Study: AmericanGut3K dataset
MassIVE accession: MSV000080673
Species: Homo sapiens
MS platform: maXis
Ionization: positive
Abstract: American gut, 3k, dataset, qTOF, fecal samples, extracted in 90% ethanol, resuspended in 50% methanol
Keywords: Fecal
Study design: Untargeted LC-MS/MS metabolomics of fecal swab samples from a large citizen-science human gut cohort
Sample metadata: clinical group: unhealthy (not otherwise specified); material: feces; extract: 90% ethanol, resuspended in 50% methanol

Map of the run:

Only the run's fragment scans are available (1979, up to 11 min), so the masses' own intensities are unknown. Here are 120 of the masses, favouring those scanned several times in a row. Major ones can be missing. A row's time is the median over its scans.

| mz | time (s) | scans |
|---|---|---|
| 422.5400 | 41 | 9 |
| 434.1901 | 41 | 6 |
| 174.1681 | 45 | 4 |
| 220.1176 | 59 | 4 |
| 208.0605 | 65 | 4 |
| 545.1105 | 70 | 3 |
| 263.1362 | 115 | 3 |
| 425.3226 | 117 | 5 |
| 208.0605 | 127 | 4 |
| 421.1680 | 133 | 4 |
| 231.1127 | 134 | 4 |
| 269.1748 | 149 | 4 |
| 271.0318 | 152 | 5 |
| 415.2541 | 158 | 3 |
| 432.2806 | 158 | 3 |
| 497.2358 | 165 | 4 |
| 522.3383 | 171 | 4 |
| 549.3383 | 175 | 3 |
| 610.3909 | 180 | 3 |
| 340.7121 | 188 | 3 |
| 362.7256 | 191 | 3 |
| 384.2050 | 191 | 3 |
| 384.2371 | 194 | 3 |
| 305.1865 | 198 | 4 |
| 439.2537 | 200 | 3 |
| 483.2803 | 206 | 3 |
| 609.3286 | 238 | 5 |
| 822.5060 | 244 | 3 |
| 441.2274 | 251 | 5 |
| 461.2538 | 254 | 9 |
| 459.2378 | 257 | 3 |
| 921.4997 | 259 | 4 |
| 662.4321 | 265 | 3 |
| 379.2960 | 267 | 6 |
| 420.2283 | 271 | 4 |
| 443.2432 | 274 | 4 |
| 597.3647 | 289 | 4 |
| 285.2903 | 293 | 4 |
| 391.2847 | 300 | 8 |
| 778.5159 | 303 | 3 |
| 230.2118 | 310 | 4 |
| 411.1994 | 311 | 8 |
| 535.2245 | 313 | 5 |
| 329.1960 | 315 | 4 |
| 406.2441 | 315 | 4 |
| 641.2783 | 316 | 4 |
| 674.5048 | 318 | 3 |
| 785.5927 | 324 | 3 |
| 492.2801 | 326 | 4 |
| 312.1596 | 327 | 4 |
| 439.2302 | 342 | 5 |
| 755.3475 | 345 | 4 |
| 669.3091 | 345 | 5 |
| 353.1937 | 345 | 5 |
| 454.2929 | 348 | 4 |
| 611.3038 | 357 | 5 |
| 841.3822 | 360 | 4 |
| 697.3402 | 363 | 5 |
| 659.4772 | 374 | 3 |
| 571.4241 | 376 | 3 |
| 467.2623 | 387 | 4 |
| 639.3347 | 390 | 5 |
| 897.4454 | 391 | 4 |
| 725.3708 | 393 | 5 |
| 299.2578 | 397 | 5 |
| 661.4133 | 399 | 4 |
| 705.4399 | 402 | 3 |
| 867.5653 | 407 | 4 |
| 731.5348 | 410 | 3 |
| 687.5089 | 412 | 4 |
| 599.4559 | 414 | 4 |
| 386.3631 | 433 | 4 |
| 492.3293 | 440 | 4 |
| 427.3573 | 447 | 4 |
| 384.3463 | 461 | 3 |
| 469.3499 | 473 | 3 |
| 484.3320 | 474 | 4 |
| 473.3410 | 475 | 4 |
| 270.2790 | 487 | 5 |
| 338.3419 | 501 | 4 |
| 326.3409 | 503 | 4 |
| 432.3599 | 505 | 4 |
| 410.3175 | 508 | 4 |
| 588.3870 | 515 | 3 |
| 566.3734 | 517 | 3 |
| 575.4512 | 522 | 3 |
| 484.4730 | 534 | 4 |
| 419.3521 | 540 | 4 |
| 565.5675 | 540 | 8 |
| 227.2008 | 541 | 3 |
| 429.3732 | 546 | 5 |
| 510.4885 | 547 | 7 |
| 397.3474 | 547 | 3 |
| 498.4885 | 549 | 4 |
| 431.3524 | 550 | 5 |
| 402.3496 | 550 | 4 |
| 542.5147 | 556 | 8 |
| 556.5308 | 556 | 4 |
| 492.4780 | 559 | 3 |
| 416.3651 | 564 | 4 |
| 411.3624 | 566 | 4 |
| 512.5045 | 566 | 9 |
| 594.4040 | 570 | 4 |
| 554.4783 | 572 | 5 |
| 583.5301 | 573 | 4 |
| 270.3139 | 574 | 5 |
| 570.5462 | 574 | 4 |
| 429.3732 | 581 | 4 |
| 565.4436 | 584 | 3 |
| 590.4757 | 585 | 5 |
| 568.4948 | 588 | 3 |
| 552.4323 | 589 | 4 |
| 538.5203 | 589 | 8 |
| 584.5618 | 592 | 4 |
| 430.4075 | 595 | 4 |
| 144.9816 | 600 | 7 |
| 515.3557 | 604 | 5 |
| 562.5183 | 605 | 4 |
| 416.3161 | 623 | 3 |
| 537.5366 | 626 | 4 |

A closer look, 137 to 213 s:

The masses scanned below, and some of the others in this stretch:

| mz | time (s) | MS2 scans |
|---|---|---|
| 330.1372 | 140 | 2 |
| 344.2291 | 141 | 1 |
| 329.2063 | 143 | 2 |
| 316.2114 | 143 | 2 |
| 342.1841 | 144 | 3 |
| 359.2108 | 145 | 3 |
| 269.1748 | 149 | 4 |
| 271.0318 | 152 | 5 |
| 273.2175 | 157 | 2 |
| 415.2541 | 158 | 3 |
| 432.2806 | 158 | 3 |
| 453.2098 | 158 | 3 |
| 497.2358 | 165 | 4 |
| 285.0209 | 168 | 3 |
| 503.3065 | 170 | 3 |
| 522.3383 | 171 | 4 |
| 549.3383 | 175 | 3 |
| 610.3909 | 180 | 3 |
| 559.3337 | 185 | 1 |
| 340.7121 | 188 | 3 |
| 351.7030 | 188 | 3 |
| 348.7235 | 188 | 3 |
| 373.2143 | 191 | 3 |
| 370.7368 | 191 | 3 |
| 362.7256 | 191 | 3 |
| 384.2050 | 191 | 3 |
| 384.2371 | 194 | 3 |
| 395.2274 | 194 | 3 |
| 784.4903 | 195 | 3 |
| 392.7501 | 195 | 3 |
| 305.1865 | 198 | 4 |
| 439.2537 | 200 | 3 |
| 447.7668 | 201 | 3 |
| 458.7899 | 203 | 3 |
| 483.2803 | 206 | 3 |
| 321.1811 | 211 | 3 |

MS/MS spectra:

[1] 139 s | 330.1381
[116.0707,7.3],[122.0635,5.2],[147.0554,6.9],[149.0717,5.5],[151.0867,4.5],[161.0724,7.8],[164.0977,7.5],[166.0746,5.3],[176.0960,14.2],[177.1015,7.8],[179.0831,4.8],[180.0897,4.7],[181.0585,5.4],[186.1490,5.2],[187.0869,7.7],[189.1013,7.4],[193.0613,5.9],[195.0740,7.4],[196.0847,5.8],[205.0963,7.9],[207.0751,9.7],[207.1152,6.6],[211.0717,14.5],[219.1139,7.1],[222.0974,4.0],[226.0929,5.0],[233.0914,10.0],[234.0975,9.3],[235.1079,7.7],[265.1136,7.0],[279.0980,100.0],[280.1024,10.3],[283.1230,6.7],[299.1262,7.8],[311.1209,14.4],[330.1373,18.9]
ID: Likely calcium adduct ion: CaC9H28N3O5S+. (p = 0.58)

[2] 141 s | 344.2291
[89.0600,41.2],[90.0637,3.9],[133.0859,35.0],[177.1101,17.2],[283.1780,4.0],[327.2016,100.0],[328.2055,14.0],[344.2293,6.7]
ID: [M+NH4]+ of C14H30O8: heptaethylene glycol, OCCOCCOCCOCCOCCOCCOCCO. (p = 0.97). Class: Organooxygen compounds.
Fragment ions:
89.0600: C4H9O2+ (piece *CCOCCO)
133.0859: C6H13O3+ (piece *CCOCCOCCO)
327.2016: C14H31O8+
344.2293: C14H34NO8+ precursor
Chance of each structure for C14H30O8 [M+NH4]+:
heptaethylene glycol, OCCOCCOCCOCCOCCOCCOCCO: 97%
not listed: 3%

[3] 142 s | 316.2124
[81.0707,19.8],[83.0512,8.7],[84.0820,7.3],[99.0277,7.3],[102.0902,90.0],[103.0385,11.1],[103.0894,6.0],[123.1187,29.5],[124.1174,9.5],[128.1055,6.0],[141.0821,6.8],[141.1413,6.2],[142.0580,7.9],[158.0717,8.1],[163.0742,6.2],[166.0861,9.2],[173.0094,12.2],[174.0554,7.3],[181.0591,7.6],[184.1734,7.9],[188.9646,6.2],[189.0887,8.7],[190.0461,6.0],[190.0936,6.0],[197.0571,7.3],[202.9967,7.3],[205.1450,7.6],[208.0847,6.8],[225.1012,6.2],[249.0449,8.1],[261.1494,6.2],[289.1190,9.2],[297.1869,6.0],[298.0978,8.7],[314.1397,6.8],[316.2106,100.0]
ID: Ion formula C16H30NO5+; adduct and structure open. A better scan would help confirm this.

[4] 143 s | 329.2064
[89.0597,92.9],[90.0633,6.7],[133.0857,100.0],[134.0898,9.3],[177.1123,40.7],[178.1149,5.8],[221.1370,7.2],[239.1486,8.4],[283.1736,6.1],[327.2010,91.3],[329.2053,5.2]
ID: Fragments with one fitting formula: 133.0857 C6H13O3+, 89.0597 C4H9O2+. Commonly read as 133.0857 (polyethylene glycol unit), 89.0597 (polyethylene glycol unit), though other structures fit.

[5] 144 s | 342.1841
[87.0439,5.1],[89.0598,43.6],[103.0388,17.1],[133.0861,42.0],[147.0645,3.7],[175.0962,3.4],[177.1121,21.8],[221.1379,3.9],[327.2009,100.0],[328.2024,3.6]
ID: Likely magnesium adduct ion: MgC18H28N3S+. (p = 0.64)

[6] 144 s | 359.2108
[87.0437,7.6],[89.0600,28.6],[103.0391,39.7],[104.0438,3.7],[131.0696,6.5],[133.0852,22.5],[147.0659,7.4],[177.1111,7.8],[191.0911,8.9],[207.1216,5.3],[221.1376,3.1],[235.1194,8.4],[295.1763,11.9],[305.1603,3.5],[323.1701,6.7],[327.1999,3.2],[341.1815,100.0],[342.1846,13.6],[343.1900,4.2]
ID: Likely magnesium adduct ion: MgC17H35O4S+. (p = 0.81)

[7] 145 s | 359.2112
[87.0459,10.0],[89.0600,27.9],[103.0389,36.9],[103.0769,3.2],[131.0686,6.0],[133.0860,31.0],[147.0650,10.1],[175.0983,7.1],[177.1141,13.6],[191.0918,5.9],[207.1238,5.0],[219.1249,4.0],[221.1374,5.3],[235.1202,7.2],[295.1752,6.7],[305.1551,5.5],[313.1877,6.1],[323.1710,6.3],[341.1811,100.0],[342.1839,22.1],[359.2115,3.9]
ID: Likely magnesium adduct ion: MgC17H35O4S+. (p = 0.81)

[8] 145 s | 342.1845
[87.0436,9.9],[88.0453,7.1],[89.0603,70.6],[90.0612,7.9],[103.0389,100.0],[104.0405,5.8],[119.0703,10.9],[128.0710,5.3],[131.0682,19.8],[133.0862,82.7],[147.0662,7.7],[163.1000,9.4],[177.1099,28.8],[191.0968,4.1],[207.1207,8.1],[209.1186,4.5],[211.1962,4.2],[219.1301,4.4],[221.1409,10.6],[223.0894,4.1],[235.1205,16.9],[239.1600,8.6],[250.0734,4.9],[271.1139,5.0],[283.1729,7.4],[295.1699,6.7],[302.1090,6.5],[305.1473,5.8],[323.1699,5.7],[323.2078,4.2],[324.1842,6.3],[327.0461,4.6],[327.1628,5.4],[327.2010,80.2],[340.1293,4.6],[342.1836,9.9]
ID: Likely magnesium adduct ion: MgC18H28N3S+. (p = 0.64)

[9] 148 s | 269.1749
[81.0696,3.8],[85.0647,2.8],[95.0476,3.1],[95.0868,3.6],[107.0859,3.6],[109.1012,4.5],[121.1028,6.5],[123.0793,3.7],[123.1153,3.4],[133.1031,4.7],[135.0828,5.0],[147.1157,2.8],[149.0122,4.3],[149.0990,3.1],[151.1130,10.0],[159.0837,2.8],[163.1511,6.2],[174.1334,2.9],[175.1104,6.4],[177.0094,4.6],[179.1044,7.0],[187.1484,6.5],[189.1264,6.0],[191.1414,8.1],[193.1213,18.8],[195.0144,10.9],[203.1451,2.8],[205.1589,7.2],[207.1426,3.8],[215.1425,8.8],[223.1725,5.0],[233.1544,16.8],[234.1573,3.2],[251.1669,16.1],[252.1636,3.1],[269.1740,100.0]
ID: Ion formula C15H25O4+; adduct and structure open. A better scan would help confirm this.

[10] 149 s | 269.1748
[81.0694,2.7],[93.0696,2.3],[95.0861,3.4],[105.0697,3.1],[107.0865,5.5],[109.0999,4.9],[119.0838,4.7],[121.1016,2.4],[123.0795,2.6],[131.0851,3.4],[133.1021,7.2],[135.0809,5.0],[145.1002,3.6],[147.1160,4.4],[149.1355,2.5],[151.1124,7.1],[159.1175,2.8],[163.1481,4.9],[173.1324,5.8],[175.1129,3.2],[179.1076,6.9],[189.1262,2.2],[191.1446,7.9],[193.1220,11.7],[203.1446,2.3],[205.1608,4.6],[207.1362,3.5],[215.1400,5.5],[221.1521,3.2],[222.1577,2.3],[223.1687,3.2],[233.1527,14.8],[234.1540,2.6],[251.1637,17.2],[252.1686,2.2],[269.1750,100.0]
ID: Ion C15H25O4+, likely [M+H]+ of C15H24O4; structure open. A better scan would help confirm this. (p = 0.73).
Fragment ions:
81.0694: C6H9+
93.0696: C7H9+
95.0861: C7H11+
105.0697: C8H9+
121.1016: C9H13+
123.0795: C8H11O+
131.0851: C10H11+
133.1021: C10H13+
135.0809: C9H11O+
145.1002: C11H13+
147.1160: C11H15+
151.1124: C10H15O+
159.1175: C12H15+
163.1481: C12H19+
173.1324: C13H17+
193.1220: C12H17O2+
223.1687: C14H23O2+
233.1527: C15H21O2+
251.1637: C15H23O3+
269.1750: C15H25O4+ precursor

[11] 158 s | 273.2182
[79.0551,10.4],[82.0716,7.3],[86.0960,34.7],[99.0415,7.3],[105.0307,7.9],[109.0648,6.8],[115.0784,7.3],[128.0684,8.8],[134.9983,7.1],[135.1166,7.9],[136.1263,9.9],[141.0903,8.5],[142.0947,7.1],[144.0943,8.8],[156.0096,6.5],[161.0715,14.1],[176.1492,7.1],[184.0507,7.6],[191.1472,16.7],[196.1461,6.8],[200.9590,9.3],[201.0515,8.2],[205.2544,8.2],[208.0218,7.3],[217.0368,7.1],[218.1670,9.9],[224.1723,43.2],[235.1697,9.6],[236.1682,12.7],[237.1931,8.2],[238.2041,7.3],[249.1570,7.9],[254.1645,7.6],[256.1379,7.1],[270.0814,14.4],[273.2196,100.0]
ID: Fragments with one fitting formula: 135.1166 C10H15+, 109.0648 C7H9O+, 86.0960 C5H12N+. Commonly read as 86.0960 (leucine or isoleucine immonium), though other structures fit.

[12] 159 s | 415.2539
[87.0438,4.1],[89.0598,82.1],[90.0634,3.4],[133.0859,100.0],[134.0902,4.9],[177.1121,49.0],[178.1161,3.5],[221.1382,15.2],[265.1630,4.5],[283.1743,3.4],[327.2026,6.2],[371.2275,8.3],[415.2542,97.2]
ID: Nonaethylene glycol, C18H38O10, [M+H]+, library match (level 2). SMILES OCCOCCOCCOCCOCCOCCOCCOCCOCCO. Belongs to Organooxygen compounds.
Fragment ions:
87.0438: C4H7O2+
89.0598: C4H9O2+ (piece *CCOCCO)
133.0859: C6H13O3+ (piece *CCOCCOCCO)
177.1121: C8H17O4+ (piece *CCOCCOCCOCCO)
221.1382: C10H21O5+ (piece *CCOCCOCCOCCOCCO)
283.1743: C12H27O7+ (piece *OCCOCCOCCOCCOCCOCCO)
371.2275: C16H35O9+
415.2542: C18H39O10+ precursor

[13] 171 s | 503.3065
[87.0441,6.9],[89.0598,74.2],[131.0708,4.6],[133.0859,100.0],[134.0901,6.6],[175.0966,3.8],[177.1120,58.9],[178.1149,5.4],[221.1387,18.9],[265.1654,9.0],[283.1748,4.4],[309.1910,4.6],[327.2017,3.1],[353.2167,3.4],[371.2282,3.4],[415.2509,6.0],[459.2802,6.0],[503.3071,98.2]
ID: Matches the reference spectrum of undecaethylene glycol. Formula C22H46O12, ion [M+H]+, structure OCCOCCOCCOCCOCCOCCOCCOCCOCCOCCOCCO. (Organic oxygen compounds > Organooxygen compounds).
Fragment ions:
87.0441: C4H7O2+
89.0598: C4H9O2+ (piece *CCOCCO)
131.0708: C6H11O3+
133.0859: C6H13O3+ (piece *CCOCCOCCO)
175.0966: C8H15O4+
177.1120: C8H17O4+ (piece *CCOCCOCCOCCO)
221.1387: C10H21O5+ (piece *CCOCCOCCOCCOCCO)
265.1654: C12H25O6+ (piece *CCOCCOCCOCCOCCOCCO)
283.1748: C12H27O7+ (piece *OCCOCCOCCOCCOCCOCCO)
327.2017: C14H31O8+ (piece *OCCOCCOCCOCCOCCOCCOCCO)
503.3071: C22H47O12+ precursor

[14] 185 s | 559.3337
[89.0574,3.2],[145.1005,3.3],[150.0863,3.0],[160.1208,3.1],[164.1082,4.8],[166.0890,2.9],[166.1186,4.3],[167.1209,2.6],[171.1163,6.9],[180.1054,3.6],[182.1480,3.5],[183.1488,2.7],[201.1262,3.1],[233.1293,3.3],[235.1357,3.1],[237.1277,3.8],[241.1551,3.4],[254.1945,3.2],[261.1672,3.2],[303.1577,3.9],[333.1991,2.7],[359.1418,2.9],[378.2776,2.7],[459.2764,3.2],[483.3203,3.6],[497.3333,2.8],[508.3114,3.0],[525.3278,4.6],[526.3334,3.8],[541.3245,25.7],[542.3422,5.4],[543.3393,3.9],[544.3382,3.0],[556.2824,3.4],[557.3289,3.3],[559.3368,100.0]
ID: Losses from the precursor: H2O to 541.3245. Fragments with one fitting formula: 171.1163 C13H15+.

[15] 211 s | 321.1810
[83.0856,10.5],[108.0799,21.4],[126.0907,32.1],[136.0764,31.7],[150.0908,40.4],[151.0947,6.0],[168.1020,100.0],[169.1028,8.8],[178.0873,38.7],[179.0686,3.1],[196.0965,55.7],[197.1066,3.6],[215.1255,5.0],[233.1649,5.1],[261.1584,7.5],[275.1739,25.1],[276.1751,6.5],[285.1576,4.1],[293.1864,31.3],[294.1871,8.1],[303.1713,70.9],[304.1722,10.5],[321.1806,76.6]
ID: Ion C17H25N2O4+, likely [M+H]+ of C17H24N2O4; structure open. (p = 0.91).
Fragment ions:
83.0856: C6H11+
108.0799: C7H10N+
126.0907: C7H12NO+
136.0764: C8H10NO+
150.0908: C9H12NO+
168.1020: C9H14NO2+
196.0965: C10H14NO3+
233.1649: C14H21N2O+
293.1864: C16H25N2O3+
321.1806: C17H25N2O4+ precursor

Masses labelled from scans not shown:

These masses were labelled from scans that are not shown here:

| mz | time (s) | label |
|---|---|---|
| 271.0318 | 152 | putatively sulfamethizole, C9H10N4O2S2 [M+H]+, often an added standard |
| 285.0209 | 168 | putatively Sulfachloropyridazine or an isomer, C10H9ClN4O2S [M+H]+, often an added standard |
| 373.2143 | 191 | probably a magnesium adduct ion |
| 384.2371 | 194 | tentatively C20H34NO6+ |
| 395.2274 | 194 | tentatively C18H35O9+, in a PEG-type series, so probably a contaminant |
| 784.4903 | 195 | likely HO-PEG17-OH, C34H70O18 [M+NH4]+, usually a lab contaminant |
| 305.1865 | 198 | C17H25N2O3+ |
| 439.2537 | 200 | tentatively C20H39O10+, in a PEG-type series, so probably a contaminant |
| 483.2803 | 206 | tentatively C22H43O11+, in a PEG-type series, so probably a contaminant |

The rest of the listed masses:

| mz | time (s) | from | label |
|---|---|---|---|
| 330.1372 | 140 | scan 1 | probably a calcium adduct ion |
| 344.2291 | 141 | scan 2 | heptaethylene glycol, C14H30O8 [M+NH4]+, usually a lab contaminant |
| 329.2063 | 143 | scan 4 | not assigned |
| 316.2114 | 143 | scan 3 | probably C16H30NO5+ |
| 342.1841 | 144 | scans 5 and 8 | probably a magnesium adduct ion |
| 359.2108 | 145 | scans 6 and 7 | probably a magnesium adduct ion, in a PEG-type series, so probably a contaminant |
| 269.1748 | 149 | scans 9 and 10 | probably C15H24O4 [M+H]+ |
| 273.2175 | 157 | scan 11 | not assigned |
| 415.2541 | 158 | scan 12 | putatively Nonaethylene glycol, C18H38O10 [M+H]+, usually a lab contaminant |
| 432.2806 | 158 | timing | probably [M+NH4]+ of the molecule that gives 415.2541 (putatively Nonaethylene glycol), usually a lab contaminant |
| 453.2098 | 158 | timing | probably [M+K]+ of the molecule that gives 415.2541 (putatively Nonaethylene glycol), usually a lab contaminant |
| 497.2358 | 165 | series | probably a PEG-type polymer or detergent, one of a series with steps of C2H4O |
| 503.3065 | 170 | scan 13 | putatively undecaethylene glycol, C22H46O12 [M+H]+, usually a lab contaminant |
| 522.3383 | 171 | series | probably a PEG-type polymer or detergent, one of a series with steps of C2H4O |
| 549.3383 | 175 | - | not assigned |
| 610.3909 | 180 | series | probably a PEG-type polymer or detergent, one of a series with steps of C2H4O |
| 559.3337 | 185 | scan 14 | not assigned |
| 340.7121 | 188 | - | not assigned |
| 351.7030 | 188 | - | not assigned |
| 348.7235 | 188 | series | probably a PEG-type polymer or detergent, one of a series with steps of C2H4O |
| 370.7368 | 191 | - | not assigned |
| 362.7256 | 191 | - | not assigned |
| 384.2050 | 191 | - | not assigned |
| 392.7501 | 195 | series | probably a PEG-type polymer or detergent, one of a series with steps of C2H4O |
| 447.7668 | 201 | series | probably a PEG-type polymer or detergent, one of a series with steps of C2H4O |
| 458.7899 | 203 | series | probably a PEG-type polymer or detergent, one of a series with steps of C2H4O |
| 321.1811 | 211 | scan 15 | probably C17H24N2O4 [M+H]+ |

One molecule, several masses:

- At 158 s, 3 masses probably come from one molecule, putatively Nonaethylene glycol (C18H38O10), usually a lab contaminant: 415.2541 [M+H]+, 432.2806 [M+NH4]+ and 453.2098 [M+K]+.